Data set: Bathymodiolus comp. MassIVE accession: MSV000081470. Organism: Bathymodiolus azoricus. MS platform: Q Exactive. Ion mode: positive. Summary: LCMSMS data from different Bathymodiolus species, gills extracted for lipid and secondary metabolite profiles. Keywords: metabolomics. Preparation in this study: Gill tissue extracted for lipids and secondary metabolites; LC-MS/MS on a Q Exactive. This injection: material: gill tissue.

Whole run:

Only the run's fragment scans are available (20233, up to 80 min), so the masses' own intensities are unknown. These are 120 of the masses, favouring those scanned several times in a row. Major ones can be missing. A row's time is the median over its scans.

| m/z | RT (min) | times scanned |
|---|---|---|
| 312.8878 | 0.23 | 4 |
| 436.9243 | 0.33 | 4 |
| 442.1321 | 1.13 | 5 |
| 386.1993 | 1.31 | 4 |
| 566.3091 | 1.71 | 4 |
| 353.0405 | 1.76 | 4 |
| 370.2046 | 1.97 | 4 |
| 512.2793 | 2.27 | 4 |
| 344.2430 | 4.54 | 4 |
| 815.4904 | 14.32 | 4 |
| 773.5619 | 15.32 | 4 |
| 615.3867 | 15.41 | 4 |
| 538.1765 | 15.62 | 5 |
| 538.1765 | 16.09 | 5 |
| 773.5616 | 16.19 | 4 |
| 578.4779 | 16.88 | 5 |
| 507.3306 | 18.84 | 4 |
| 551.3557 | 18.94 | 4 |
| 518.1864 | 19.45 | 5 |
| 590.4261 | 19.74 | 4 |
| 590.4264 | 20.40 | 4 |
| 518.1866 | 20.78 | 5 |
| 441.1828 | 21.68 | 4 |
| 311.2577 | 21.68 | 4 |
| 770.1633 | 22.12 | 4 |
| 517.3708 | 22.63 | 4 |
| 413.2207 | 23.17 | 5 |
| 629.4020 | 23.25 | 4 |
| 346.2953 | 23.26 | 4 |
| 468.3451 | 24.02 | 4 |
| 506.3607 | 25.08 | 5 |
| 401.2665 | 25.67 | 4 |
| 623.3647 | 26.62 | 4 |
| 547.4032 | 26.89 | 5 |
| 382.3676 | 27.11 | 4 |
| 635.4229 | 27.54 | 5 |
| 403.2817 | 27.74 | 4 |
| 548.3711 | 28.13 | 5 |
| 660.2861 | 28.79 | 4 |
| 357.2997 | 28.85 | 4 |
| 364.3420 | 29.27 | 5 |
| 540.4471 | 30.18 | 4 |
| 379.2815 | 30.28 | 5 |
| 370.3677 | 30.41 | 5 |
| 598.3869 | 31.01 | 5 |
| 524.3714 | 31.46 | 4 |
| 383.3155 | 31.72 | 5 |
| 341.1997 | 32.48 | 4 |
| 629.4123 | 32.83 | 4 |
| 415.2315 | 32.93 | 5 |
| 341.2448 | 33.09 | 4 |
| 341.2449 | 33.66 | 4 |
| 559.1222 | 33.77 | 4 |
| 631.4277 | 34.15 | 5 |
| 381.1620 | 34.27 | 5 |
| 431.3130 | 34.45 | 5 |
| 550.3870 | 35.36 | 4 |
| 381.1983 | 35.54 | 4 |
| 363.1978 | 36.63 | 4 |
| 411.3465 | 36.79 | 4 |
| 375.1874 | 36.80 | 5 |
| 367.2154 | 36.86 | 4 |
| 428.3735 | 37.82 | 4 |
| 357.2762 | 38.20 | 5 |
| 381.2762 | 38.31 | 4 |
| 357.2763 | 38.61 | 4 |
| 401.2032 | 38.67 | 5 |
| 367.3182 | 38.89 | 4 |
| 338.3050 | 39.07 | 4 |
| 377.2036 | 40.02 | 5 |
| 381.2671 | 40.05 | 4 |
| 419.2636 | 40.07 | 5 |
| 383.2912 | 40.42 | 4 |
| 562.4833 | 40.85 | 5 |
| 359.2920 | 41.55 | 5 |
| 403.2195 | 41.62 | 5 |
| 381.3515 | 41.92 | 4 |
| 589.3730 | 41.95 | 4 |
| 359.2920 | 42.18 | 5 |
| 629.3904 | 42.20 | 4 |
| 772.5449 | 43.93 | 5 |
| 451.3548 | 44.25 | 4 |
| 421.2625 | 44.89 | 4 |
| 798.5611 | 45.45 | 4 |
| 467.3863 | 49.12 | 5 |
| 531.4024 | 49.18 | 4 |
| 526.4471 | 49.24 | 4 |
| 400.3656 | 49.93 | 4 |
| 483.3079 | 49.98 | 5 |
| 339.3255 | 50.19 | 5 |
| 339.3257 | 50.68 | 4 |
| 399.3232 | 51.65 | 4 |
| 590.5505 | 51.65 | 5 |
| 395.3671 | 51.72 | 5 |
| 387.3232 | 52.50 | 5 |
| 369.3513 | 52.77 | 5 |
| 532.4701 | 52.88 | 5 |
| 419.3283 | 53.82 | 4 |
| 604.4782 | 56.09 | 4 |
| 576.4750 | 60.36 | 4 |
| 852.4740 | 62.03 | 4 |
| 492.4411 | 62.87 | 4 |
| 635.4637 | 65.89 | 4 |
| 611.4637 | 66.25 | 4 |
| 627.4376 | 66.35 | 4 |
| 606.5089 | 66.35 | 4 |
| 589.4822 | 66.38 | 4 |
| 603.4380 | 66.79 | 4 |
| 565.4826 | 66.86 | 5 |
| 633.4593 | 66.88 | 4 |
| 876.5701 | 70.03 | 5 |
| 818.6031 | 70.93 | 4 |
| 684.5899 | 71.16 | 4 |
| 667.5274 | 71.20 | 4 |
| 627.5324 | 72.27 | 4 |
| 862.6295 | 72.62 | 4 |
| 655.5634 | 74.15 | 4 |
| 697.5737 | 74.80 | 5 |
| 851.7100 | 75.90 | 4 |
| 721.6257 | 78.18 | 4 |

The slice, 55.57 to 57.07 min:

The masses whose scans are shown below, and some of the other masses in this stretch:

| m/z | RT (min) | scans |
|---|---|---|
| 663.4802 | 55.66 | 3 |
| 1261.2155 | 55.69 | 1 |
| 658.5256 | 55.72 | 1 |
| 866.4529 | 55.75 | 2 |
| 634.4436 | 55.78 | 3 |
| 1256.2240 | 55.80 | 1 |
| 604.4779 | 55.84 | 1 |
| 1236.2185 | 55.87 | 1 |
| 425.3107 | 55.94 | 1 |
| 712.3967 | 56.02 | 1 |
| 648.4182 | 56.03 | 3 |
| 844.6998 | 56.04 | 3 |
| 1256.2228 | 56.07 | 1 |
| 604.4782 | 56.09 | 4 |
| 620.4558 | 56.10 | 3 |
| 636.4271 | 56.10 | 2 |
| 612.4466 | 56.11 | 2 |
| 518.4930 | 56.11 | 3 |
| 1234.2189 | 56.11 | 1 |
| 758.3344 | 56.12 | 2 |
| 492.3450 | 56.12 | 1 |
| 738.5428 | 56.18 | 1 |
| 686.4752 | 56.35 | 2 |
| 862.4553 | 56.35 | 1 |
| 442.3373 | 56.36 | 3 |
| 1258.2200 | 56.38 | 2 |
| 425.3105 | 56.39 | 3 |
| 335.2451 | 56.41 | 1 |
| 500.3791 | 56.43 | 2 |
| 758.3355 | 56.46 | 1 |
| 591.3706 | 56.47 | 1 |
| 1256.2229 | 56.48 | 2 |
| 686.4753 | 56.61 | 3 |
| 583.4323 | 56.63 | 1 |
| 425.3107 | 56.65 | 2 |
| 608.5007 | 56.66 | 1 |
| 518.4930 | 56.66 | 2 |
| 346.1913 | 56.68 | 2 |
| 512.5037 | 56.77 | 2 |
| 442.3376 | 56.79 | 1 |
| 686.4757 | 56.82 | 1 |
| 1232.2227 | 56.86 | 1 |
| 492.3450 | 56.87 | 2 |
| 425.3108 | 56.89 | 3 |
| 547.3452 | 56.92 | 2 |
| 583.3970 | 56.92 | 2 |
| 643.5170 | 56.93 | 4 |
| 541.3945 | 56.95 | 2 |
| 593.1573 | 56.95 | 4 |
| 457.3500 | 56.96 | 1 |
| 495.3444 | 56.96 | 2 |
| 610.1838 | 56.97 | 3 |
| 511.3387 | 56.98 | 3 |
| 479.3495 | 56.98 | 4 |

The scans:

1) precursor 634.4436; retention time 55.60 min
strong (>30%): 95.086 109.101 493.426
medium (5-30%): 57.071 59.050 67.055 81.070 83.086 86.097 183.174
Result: Ion formula C33H65NO8P+; adduct and structure open. Estimated probability 1.00. Class: Glycerophospholipids.
Peak formulas, by exact mass:
  57.071 = C4H9+
  59.050 = C3H7O+
  67.055 = C5H7+
  81.070 = C6H9+
  83.086 = C6H11+
  86.097 = C5H12N+
  95.086 = C7H11+
  109.101 = C8H13+
  183.174 = C12H23O+
  493.426 = C31H57O4+ (loss of C2H8NO4P)

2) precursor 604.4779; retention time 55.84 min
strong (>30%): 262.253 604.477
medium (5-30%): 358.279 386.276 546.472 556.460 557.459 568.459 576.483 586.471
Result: Best formula C33H65NO8 as [M+H]+; not identified further.
Peak formulas, by exact mass:
  262.253 = C18H32N+
  546.472 = C31H64NO6+ (loss of C2H2O2)
  556.460 = C32H62NO6+ (loss of CH4O2)
  568.459 = C33H62NO6+ (loss of 2 H2O)
  576.483 = C32H66NO7+ (loss of CO)
  586.471 = C33H64NO7+ (loss of H2O)
  604.477 = precursor

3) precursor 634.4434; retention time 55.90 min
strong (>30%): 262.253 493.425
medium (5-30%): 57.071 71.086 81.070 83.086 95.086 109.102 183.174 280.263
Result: Ion formula C33H65NO8P+; adduct and structure open. Estimated probability 1.00. Class: Glycerophospholipids.
Peak formulas, by exact mass:
  57.071 = C4H9+
  71.086 = C5H11+
  81.070 = C6H9+
  83.086 = C6H11+
  95.086 = C7H11+
  109.102 = C8H13+
  183.174 = C12H23O+
  262.253 = C18H32N+
  280.263 = C18H34NO+
  493.425 = C31H57O4+ (loss of C2H8NO4P)

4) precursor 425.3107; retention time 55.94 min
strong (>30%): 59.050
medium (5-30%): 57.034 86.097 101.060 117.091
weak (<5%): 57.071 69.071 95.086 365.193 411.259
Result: [M+H]+ of C21H44O8: PPG (7), CC(O)COC(C)COC(C)COC(C)COC(C)COC(C)COC(C)CO, or an isomer much like it. Estimated probability 0.92.
Ranked candidates for C21H44O8 [M+H]+:
  0.48 PPG (7), CC(O)COC(C)COC(C)COC(C)COC(C)COC(C)COC(C)CO
  0.52 not listed
Peak formulas, by exact mass:
  57.034 = C3H5O+
  59.050 = C3H7O+
  101.060 = C5H9O2+
  117.091 = C6H13O2+

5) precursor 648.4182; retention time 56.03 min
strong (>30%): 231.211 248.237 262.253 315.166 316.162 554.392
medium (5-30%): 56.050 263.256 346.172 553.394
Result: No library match. No confident formula.

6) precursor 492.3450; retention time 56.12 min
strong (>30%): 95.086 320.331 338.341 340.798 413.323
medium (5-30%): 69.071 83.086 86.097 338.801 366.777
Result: Ion formula C25H51NO6P+; adduct and structure open.

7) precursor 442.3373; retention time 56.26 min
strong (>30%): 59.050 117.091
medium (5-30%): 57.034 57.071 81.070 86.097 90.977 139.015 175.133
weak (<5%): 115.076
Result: [M+NH4]+ of C21H44O8: PPG (7), CC(O)COC(C)COC(C)COC(C)COC(C)COC(C)COC(C)CO, or an isomer much like it. Estimated probability 0.92. Class: Organooxygen compounds.
Ranked candidates for C21H44O8 [M+NH4]+:
  0.34 PPG (7), CC(O)COC(C)COC(C)COC(C)COC(C)COC(C)COC(C)CO
  0.06 CC(O)COCC(C)OCC(C)OCC(C)OCC(C)OCC(C)OCC(C)O
  0.60 not listed
Peak formulas, by exact mass:
  57.034 = C3H5O+
  57.071 = C4H9+
  59.050 = C3H7O+
  81.070 = C6H9+
  117.091 = C6H13O2+
  175.133 = C9H19O3+

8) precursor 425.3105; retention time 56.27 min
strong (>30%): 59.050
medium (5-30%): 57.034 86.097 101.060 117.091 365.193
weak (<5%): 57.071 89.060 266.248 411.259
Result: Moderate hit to PPG (7), CC(O)COC(C)COC(C)COC(C)COC(C)COC(C)COC(C)CO; C21H44O8 as [M+H]+. The formula is firmer than the structure. Compound class: Organooxygen compounds.
Peak formulas, by exact mass:
  57.034 = C3H5O+
  59.050 = C3H7O+
  89.060 = C4H9O2+
  117.091 = C6H13O2+

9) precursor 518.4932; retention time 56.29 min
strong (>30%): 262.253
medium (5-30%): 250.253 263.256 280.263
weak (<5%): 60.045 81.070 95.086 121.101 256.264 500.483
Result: Ion C34H64NO2+, likely [M+H-H2O]+ of C34H65NO3; structure open. Estimated probability 0.98.
Peak formulas, by exact mass:
  250.253 = C17H32N+
  262.253 = C18H32N+
  280.263 = C18H34NO+

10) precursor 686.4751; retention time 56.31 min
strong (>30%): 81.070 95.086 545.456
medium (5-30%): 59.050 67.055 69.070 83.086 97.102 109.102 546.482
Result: Level 3: PE 32:3 | C37H68NO8P | [M+H]+.
Peak formulas, by exact mass:
  59.050 = C3H7O+
  67.055 = C5H7+
  69.070 = C5H9+
  81.070 = C6H9+
  83.086 = C6H11+
  95.086 = C7H11+
  97.102 = C7H13+
  109.102 = C8H13+
  545.456 = C35H61O4+ (loss of C2H8NO4P)

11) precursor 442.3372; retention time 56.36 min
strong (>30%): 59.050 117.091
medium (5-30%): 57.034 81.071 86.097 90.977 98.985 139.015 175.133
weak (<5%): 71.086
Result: [M+NH4]+ of C21H44O8: PPG (7), CC(O)COC(C)COC(C)COC(C)COC(C)COC(C)COC(C)CO, or an isomer much like it. Estimated probability 0.92. Class: Organooxygen compounds.
Ranked candidates for C21H44O8 [M+NH4]+:
  0.34 PPG (7), CC(O)COC(C)COC(C)COC(C)COC(C)COC(C)COC(C)CO
  0.06 CC(O)COCC(C)OCC(C)OCC(C)OCC(C)OCC(C)OCC(C)O
  0.60 not listed
Peak formulas, by exact mass:
  57.034 = C3H5O+
  59.050 = C3H7O+
  71.086 = C5H11+
  81.071 = C6H9+
  117.091 = C6H13O2+
  175.133 = C9H19O3+

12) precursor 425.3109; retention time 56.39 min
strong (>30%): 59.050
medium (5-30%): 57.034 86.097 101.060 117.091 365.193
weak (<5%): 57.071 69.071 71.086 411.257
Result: [M+H]+ of C21H44O8: PPG (7), CC(O)COC(C)COC(C)COC(C)COC(C)COC(C)COC(C)CO, or an isomer much like it. Estimated probability 0.92. Class: Organooxygen compounds.
Ranked candidates for C21H44O8 [M+H]+:
  0.48 PPG (7), CC(O)COC(C)COC(C)COC(C)COC(C)COC(C)COC(C)CO
  0.52 not listed
Peak formulas, by exact mass:
  57.034 = C3H5O+
  59.050 = C3H7O+
  69.071 = C5H9+
  101.060 = C5H9O2+
  117.091 = C6H13O2+

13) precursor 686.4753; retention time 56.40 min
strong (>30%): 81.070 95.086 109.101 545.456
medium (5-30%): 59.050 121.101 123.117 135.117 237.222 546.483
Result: Lipid: PE 32:3 (C37H68NO8P, [M+H]+).
Peak formulas, by exact mass:
  59.050 = C3H7O+
  81.070 = C6H9+
  95.086 = C7H11+
  109.101 = C8H13+
  121.101 = C9H13+
  123.117 = C9H15+
  135.117 = C10H15+
  237.222 = C16H29O+
  545.456 = C35H61O4+ (loss of C2H8NO4P)

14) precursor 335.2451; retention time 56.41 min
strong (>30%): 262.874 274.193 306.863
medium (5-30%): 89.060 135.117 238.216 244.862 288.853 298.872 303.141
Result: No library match. No confident formula. Low-mass fragments fit 135.117 C10H15+, 89.060 C4H9O2+.

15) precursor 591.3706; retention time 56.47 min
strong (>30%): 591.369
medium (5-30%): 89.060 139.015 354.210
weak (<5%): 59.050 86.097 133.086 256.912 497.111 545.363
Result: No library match. No confident formula. Low-mass fragments fit 133.086 C6H13O3+, 89.060 C4H9O2+, 86.097 C5H12N+, 59.050 C3H7O+. Often a marker: 133.086 (polyethylene glycol unit), 89.060 (polyethylene glycol unit); isomers are possible.

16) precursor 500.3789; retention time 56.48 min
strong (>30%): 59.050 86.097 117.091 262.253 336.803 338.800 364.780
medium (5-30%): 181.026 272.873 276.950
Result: Tentative composition C24H54NO9+.

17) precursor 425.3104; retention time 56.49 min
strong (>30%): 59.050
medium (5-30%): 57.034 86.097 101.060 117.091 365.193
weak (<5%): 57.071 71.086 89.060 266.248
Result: [M+H]+ of C21H44O8: PPG (7), CC(O)COC(C)COC(C)COC(C)COC(C)COC(C)COC(C)CO, or an isomer much like it. Estimated probability 0.92. Class: Organooxygen compounds.
Ranked candidates for C21H44O8 [M+H]+:
  0.48 PPG (7), CC(O)COC(C)COC(C)COC(C)COC(C)COC(C)COC(C)CO
  0.52 not listed
Peak formulas, by exact mass:
  57.034 = C3H5O+
  59.050 = C3H7O+
  101.060 = C5H9O2+
  117.091 = C6H13O2+

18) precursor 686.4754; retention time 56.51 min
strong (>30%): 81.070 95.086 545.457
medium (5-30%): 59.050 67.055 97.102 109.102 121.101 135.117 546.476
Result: Fragments are those of a phosphatidylethanolamine. Mass fits PE 32:3, C37H68NO8P, as [M+H]+. Only the total of carbons and double bonds is known.
Peak formulas, by exact mass:
  59.050 = C3H7O+
  67.055 = C5H7+
  81.070 = C6H9+
  95.086 = C7H11+
  97.102 = C7H13+
  109.102 = C8H13+
  121.101 = C9H13+
  135.117 = C10H15+
  545.457 = C35H61O4+ (loss of C2H8NO4P)

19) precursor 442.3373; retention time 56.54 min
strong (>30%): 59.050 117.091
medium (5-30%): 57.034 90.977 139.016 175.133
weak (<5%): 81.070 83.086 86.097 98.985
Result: [M+NH4]+ of C21H44O8: PPG (7), CC(O)COC(C)COC(C)COC(C)COC(C)COC(C)COC(C)CO, or an isomer much like it. Estimated probability 0.92.
Ranked candidates for C21H44O8 [M+NH4]+:
  0.34 PPG (7), CC(O)COC(C)COC(C)COC(C)COC(C)COC(C)COC(C)CO
  0.06 CC(O)COCC(C)OCC(C)OCC(C)OCC(C)OCC(C)OCC(C)O
  0.60 not listed
Peak formulas, by exact mass:
  57.034 = C3H5O+
  59.050 = C3H7O+
  81.070 = C6H9+
  83.086 = C6H11+
  117.091 = C6H13O2+
  175.133 = C9H19O3+

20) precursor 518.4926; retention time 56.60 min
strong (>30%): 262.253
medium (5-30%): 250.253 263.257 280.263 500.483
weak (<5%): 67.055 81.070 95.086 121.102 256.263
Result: A weak lead: Cer 34:2;O2, C34H65NO3, [M+H-H2O]+. Estimated probability 0.58.
Peak formulas, by exact mass:
  81.070 = C6H9+
  250.253 = C17H32N+
  262.253 = C18H32N+
  280.263 = C18H34NO+
  500.483 = C34H62NO+ (loss of H2O)

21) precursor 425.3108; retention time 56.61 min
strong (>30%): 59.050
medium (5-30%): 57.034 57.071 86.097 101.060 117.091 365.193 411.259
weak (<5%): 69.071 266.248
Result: [M+H]+ of C21H44O8: PPG (7), CC(O)COC(C)COC(C)COC(C)COC(C)COC(C)COC(C)CO, or an isomer much like it. Estimated probability 0.91. Class: Organooxygen compounds.
Ranked candidates for C21H44O8 [M+H]+:
  0.47 PPG (7), CC(O)COC(C)COC(C)COC(C)COC(C)COC(C)COC(C)CO
  0.53 not listed
Peak formulas, by exact mass:
  57.034 = C3H5O+
  57.071 = C4H9+
  59.050 = C3H7O+
  69.071 = C5H9+
  101.060 = C5H9O2+
  117.091 = C6H13O2+

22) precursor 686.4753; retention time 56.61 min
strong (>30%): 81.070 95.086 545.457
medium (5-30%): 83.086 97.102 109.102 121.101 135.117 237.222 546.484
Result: phosphatidylethanolamine; PE 32:3; C37H68NO8P; [M+H]+. Sum composition; the individual chains are not resolved.
Peak formulas, by exact mass:
  81.070 = C6H9+
  83.086 = C6H11+
  95.086 = C7H11+
  97.102 = C7H13+
  109.102 = C8H13+
  121.101 = C9H13+
  135.117 = C10H15+
  237.222 = C16H29O+
  545.457 = C35H61O4+ (loss of C2H8NO4P)

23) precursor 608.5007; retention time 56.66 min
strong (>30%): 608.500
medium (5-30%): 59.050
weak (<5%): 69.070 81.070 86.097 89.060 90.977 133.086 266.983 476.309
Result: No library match. No confident formula. Low-mass fragments fit 133.086 C6H13O3+, 89.060 C4H9O2+, 86.097 C5H12N+, 81.070 C6H9+, 69.070 C5H9+, 59.050 C3H7O+. Often a marker: 133.086 (polyethylene glycol unit), 89.060 (polyethylene glycol unit), 86.097 (leucine or isoleucine immonium); isomers are possible.

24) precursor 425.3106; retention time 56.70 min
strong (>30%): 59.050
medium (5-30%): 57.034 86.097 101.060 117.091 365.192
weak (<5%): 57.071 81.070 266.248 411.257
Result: Level 3: C21H44O8 | [M+H]+ | PPG (7) or isomer | CC(O)COC(C)COC(C)COC(C)COC(C)COC(C)COC(C)CO. Compound class: Organic oxygen compounds > Organooxygen compounds.
Peak formulas, by exact mass:
  57.034 = C3H5O+
  59.050 = C3H7O+
  117.091 = C6H13O2+

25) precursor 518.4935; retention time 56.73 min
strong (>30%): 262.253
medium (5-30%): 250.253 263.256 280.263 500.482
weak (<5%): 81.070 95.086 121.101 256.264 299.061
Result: Ion formula C34H64NO2+; adduct and structure open. Estimated probability 1.00.
Peak formulas, by exact mass:
  81.070 = C6H9+
  250.253 = C17H32N+
  256.264 = C16H34NO+
  262.253 = C18H32N+
  280.263 = C18H34NO+
  500.482 = C34H62NO+ (loss of H2O)

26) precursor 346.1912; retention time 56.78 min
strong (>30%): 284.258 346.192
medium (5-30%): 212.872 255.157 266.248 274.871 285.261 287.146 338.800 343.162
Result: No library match. No confident formula.

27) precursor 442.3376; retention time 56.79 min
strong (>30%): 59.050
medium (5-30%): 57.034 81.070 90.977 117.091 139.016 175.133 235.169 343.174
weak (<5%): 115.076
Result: [M+NH4]+ of C21H44O8: PPG (7), CC(O)COC(C)COC(C)COC(C)COC(C)COC(C)COC(C)CO, or an isomer much like it. Estimated probability 0.91.
Ranked candidates for C21H44O8 [M+NH4]+:
  0.33 PPG (7), CC(O)COC(C)COC(C)COC(C)COC(C)COC(C)COC(C)CO
  0.06 CC(O)COCC(C)OCC(C)OCC(C)OCC(C)OCC(C)OCC(C)O
  0.61 not listed
Peak formulas, by exact mass:
  57.034 = C3H5O+
  59.050 = C3H7O+
  81.070 = C6H9+
  115.076 = C6H11O2+
  117.091 = C6H13O2+
  175.133 = C9H19O3+
  235.169 = C15H23O2+

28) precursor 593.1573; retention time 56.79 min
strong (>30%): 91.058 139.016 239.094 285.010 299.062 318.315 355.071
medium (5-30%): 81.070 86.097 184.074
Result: Likely siloxane background ion. Estimated probability 0.95.

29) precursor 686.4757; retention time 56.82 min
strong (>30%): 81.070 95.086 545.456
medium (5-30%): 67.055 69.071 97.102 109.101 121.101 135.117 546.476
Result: Lipid: PE 32:3 (C37H68NO8P, [M+H]+). Sum composition; the individual chains are not resolved.
Peak formulas, by exact mass:
  67.055 = C5H7+
  69.071 = C5H9+
  81.070 = C6H9+
  95.086 = C7H11+
  97.102 = C7H13+
  109.101 = C8H13+
  121.101 = C9H13+
  135.117 = C10H15+
  545.456 = C35H61O4+ (loss of C2H8NO4P)

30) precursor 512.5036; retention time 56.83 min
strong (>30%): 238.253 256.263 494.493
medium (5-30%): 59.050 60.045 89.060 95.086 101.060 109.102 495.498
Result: Ion C32H66NO3+, likely [M+H]+ of C32H65NO3; structure open. Estimated probability 0.90. Class: Sphingolipids.
Peak formulas, by exact mass:
  59.050 = C3H7O+
  60.045 = C2H6NO+
  95.086 = C7H11+
  101.060 = C5H9O2+
  109.102 = C8H13+
  238.253 = C16H32N+
  256.263 = C16H34NO+
  494.493 = C32H64NO2+ (loss of H2O)

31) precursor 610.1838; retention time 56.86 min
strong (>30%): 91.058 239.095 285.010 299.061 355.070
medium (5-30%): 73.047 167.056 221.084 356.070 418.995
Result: Likely siloxane background ion. Estimated probability 0.95.

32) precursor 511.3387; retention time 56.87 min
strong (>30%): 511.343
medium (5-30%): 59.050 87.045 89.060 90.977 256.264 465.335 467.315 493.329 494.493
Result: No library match. No confident formula. Neutral losses: H2O to 493.329, CH2O2 to 465.335. Low-mass fragments fit 89.060 C4H9O2+, 87.045 C4H7O2+. Often a marker: 89.060 (polyethylene glycol unit); isomers are possible.

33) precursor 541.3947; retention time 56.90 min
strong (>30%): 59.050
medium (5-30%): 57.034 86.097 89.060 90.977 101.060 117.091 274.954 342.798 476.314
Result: [M+H]+ of C27H56O10, probably PPG (9), CC(O)COC(C)COC(C)COC(C)COC(C)COC(C)COC(C)COC(C)COC(C)CO. Estimated probability 0.71. Class: Organooxygen compounds.
Ranked candidates for C27H56O10 [M+H]+:
  0.71 PPG (9), CC(O)COC(C)COC(C)COC(C)COC(C)COC(C)COC(C)COC(C)COC(C)CO
  0.29 not listed
Peak formulas, by exact mass:
  57.034 = C3H5O+
  59.050 = C3H7O+
  89.060 = C4H9O2+ (*COC(C)CO)
  101.060 = C5H9O2+
  117.091 = C6H13O2+

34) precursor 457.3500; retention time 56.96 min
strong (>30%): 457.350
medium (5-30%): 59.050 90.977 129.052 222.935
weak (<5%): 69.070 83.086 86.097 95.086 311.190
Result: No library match. No confident formula. Low-mass fragments fit 95.086 C7H11+, 86.097 C5H12N+, 83.086 C6H11+, 69.070 C5H9+. Often a marker: 86.097 (leucine or isoleucine immonium); isomers are possible.

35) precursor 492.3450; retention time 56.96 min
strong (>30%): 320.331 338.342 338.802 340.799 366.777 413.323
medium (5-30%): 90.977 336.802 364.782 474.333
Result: Likely the lipid LPE O-20:2 (C25H50NO6P, [M+H]+).

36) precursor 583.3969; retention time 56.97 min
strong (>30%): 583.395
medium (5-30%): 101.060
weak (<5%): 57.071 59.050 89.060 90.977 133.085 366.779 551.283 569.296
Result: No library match. No confident formula. Low-mass fragments fit 101.060 C5H9O2+, 89.060 C4H9O2+, 59.050 C3H7O+, 57.071 C4H9+.

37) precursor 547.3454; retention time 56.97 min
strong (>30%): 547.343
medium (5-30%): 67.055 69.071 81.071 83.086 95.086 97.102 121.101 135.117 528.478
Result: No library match. No confident formula. Low-mass fragments fit 135.117 C10H15+, 121.101 C9H13+, 97.102 C7H13+, 95.086 C7H11+, 83.086 C6H11+, 81.071 C6H9+, 69.071 C5H9+, 67.055 C5H7+.

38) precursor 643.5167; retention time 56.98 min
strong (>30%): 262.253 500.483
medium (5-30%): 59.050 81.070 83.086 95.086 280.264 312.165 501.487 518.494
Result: [M+H]+ of C36H71N2O5P; a weak lead is CCCCCCCCCC=CCCC=CC(O)C(COP(=O)(O)CCN)NC(=O)CCCCCCCCCCCCCCC or something close to it. Estimated probability 0.52. Class: Sphingolipids.
Ranked candidates for C36H71N2O5P [M+H]+:
  0.28 CCCCCCCCCC=CCCC=CC(O)C(COP(=O)(O)CCN)NC(=O)CCCCCCCCCCCCCCC
  0.72 not listed
Peak formulas, by exact mass:
  59.050 = C3H7O+
  81.070 = C6H9+
  83.086 = C6H11+
  95.086 = C7H11+
  262.253 = C18H32N+
  280.264 = C18H34NO+
  500.483 = C34H62NO+
  518.494 = C34H64NO2+ (loss of C2H8NO3P)

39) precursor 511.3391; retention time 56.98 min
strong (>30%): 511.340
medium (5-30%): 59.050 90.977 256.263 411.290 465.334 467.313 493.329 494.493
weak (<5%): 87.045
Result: Ion C30H48NaO5+, likely [M+Na]+ of C30H48O5; structure open. Estimated probability 0.75.
Peak formulas, by exact mass:
  59.050 = C3H7O+
  87.045 = C4H7O2+
  465.334 = C29H46NaO3+ (loss of CH2O2)
  493.329 = C30H46NaO4+ (loss of H2O)
  511.340 = precursor

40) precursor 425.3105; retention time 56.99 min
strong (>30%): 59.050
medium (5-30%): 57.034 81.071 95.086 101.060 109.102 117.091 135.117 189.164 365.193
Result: [M+H]+ of C21H44O8; probably PPG (7), CC(O)COC(C)COC(C)COC(C)COC(C)COC(C)COC(C)CO or a near isomer. Estimated probability 0.86. Class: Organooxygen compounds.
Ranked candidates for C21H44O8 [M+H]+:
  0.25 PPG (7), CC(O)COC(C)COC(C)COC(C)COC(C)COC(C)COC(C)CO
  0.06 CC(O)COCC(C)OCC(C)OCC(C)OCC(C)OCC(C)OCC(C)O
  0.69 not listed
Peak formulas, by exact mass:
  57.034 = C3H5O+
  59.050 = C3H7O+
  81.071 = C6H9+
  95.086 = C7H11+
  101.060 = C5H9O2+
  109.102 = C8H13+
  117.091 = C6H13O2+
  135.117 = C10H15+
  189.164 = C14H21+

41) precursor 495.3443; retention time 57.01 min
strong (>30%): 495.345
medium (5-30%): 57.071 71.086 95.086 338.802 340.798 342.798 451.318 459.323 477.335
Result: Ion C30H48NaO4+, likely [M+Na]+ of C30H48O4; structure open. A better scan would help confirm this. Estimated probability 0.72.
Peak formulas, by exact mass:
  57.071 = C4H9+
  71.086 = C5H11+
  95.086 = C7H11+
  451.318 = C28H44NaO3+ (loss of C2H4O)
  477.335 = C30H46NaO3+ (loss of H2O)
  495.345 = precursor

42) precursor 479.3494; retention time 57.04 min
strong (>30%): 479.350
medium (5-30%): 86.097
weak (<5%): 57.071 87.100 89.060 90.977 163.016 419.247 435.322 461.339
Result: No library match. Candidate ion formulas, none certain: C27H47N2O5+, score 0.52. The first would be C27H46N2O5 as [M+H]+. If C27H47N2O5+: assigned product ions: 461.339 C27H45N2O4+, 435.322 C25H43N2O4+, 86.097 C5H12N+, 57.071 C4H9+.

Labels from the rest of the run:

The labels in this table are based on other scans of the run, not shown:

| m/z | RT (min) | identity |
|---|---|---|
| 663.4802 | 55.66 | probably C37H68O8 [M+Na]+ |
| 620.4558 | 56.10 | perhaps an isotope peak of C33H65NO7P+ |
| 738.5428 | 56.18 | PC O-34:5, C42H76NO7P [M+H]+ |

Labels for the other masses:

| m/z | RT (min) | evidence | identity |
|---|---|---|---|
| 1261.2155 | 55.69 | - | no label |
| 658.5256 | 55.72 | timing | probably [M+NH4]+ of the molecule that gives 663.4802 (C37H68O8) |
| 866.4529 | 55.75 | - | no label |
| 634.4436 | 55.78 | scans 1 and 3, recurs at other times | C33H65NO8P+ (perhaps background, or a peak's tail) |
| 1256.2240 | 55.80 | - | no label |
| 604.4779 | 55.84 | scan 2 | probably C33H65NO8 [M+H]+ |
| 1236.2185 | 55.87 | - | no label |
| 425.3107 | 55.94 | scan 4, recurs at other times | PPG (7) or an isomer, C21H44O8 [M+H]+, usually a lab contaminant (perhaps background, or a peak's tail) |
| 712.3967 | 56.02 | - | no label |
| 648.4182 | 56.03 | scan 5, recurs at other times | no label (perhaps background, or a peak's tail) |
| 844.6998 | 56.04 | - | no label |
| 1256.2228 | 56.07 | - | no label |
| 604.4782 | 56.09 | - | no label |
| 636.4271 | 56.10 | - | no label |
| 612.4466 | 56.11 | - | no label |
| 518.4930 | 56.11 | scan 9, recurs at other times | probably C34H65NO3 [M+H-H2O]+ (perhaps background, or a peak's tail) |
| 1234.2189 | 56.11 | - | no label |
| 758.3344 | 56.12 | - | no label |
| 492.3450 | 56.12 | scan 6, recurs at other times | probably C25H51NO6P+ (perhaps background, or a peak's tail) |
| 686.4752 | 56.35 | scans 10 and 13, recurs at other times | PE 32:3, C37H68NO8P [M+H]+ (perhaps background, or a peak's tail) |
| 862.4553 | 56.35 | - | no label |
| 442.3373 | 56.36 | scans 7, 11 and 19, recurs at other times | PPG (7) or an isomer, C21H44O8 [M+NH4]+, usually a lab contaminant (perhaps background, or a peak's tail) |
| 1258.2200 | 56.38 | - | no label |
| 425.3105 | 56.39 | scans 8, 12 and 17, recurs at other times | PPG (7) or an isomer, C21H44O8 [M+H]+, usually a lab contaminant (perhaps background, or a peak's tail) |
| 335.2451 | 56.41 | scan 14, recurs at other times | no label (perhaps background, or a peak's tail) |
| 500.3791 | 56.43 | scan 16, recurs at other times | tentatively C24H54NO9+ (perhaps background, or a peak's tail) |
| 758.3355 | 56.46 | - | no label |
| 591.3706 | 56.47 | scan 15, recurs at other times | no label (perhaps background, or a peak's tail) |
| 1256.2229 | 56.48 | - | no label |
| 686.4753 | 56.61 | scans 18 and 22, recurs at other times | PE 32:3, C37H68NO8P [M+H]+ (perhaps background, or a peak's tail) |
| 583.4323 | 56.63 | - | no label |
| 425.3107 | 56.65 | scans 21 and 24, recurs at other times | PPG (7) or an isomer, C21H44O8 [M+H]+, usually a lab contaminant (perhaps background, or a peak's tail) |
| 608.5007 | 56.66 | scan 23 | no label |
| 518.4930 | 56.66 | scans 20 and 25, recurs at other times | tentatively Cer 34:2;O2, C34H65NO3 [M+H-H2O]+ (perhaps background, or a peak's tail) |
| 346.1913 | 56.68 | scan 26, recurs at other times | no label (perhaps background, or a peak's tail) |
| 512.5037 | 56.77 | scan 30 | probably C32H65NO3 [M+H]+ |
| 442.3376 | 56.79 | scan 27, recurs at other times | PPG (7) or an isomer, C21H44O8 [M+NH4]+, usually a lab contaminant (perhaps background, or a peak's tail) |
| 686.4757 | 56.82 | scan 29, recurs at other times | PE 32:3, C37H68NO8P [M+H]+ (perhaps background, or a peak's tail) |
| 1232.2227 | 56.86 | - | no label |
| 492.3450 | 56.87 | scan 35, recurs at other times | likely LPE O-20:2, C25H50NO6P [M+H]+ (perhaps background, or a peak's tail) |
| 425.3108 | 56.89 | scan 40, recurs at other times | likely PPG (7) or an isomer, C21H44O8 [M+H]+, usually a lab contaminant (perhaps background, or a peak's tail) |
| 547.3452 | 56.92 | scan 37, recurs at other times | no label (perhaps background, or a peak's tail) |
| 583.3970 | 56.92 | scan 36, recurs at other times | no label (perhaps background, or a peak's tail) |
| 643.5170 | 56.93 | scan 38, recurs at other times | tentatively CCCCCCCCCC=CCCC=CC(O)C(COP(=O)(O)CCN)NC(=O)CCCCCCCCCCCCCCC or an isomer, C36H71N2O5P [M+H]+ (perhaps background, or a peak's tail) |
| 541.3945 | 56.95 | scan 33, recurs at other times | likely PPG (9), C27H56O10 [M+H]+, usually a lab contaminant (perhaps background, or a peak's tail) |
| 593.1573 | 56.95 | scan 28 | probably a siloxane background ion |
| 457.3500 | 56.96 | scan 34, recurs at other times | no label (perhaps background, or a peak's tail) |
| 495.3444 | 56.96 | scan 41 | probably C30H48O4 [M+Na]+ |
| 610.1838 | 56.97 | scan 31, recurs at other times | probably a siloxane background ion (perhaps background, or a peak's tail) |
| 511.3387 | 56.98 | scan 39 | probably C30H48O5 [M+Na]+ |
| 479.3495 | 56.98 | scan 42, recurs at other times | no label (perhaps background, or a peak's tail) |

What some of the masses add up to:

- At 55.66 min, 2 masses probably come from one molecule, C37H68O8: 663.4802 [M+Na]+ and 658.5256 [M+NH4]+.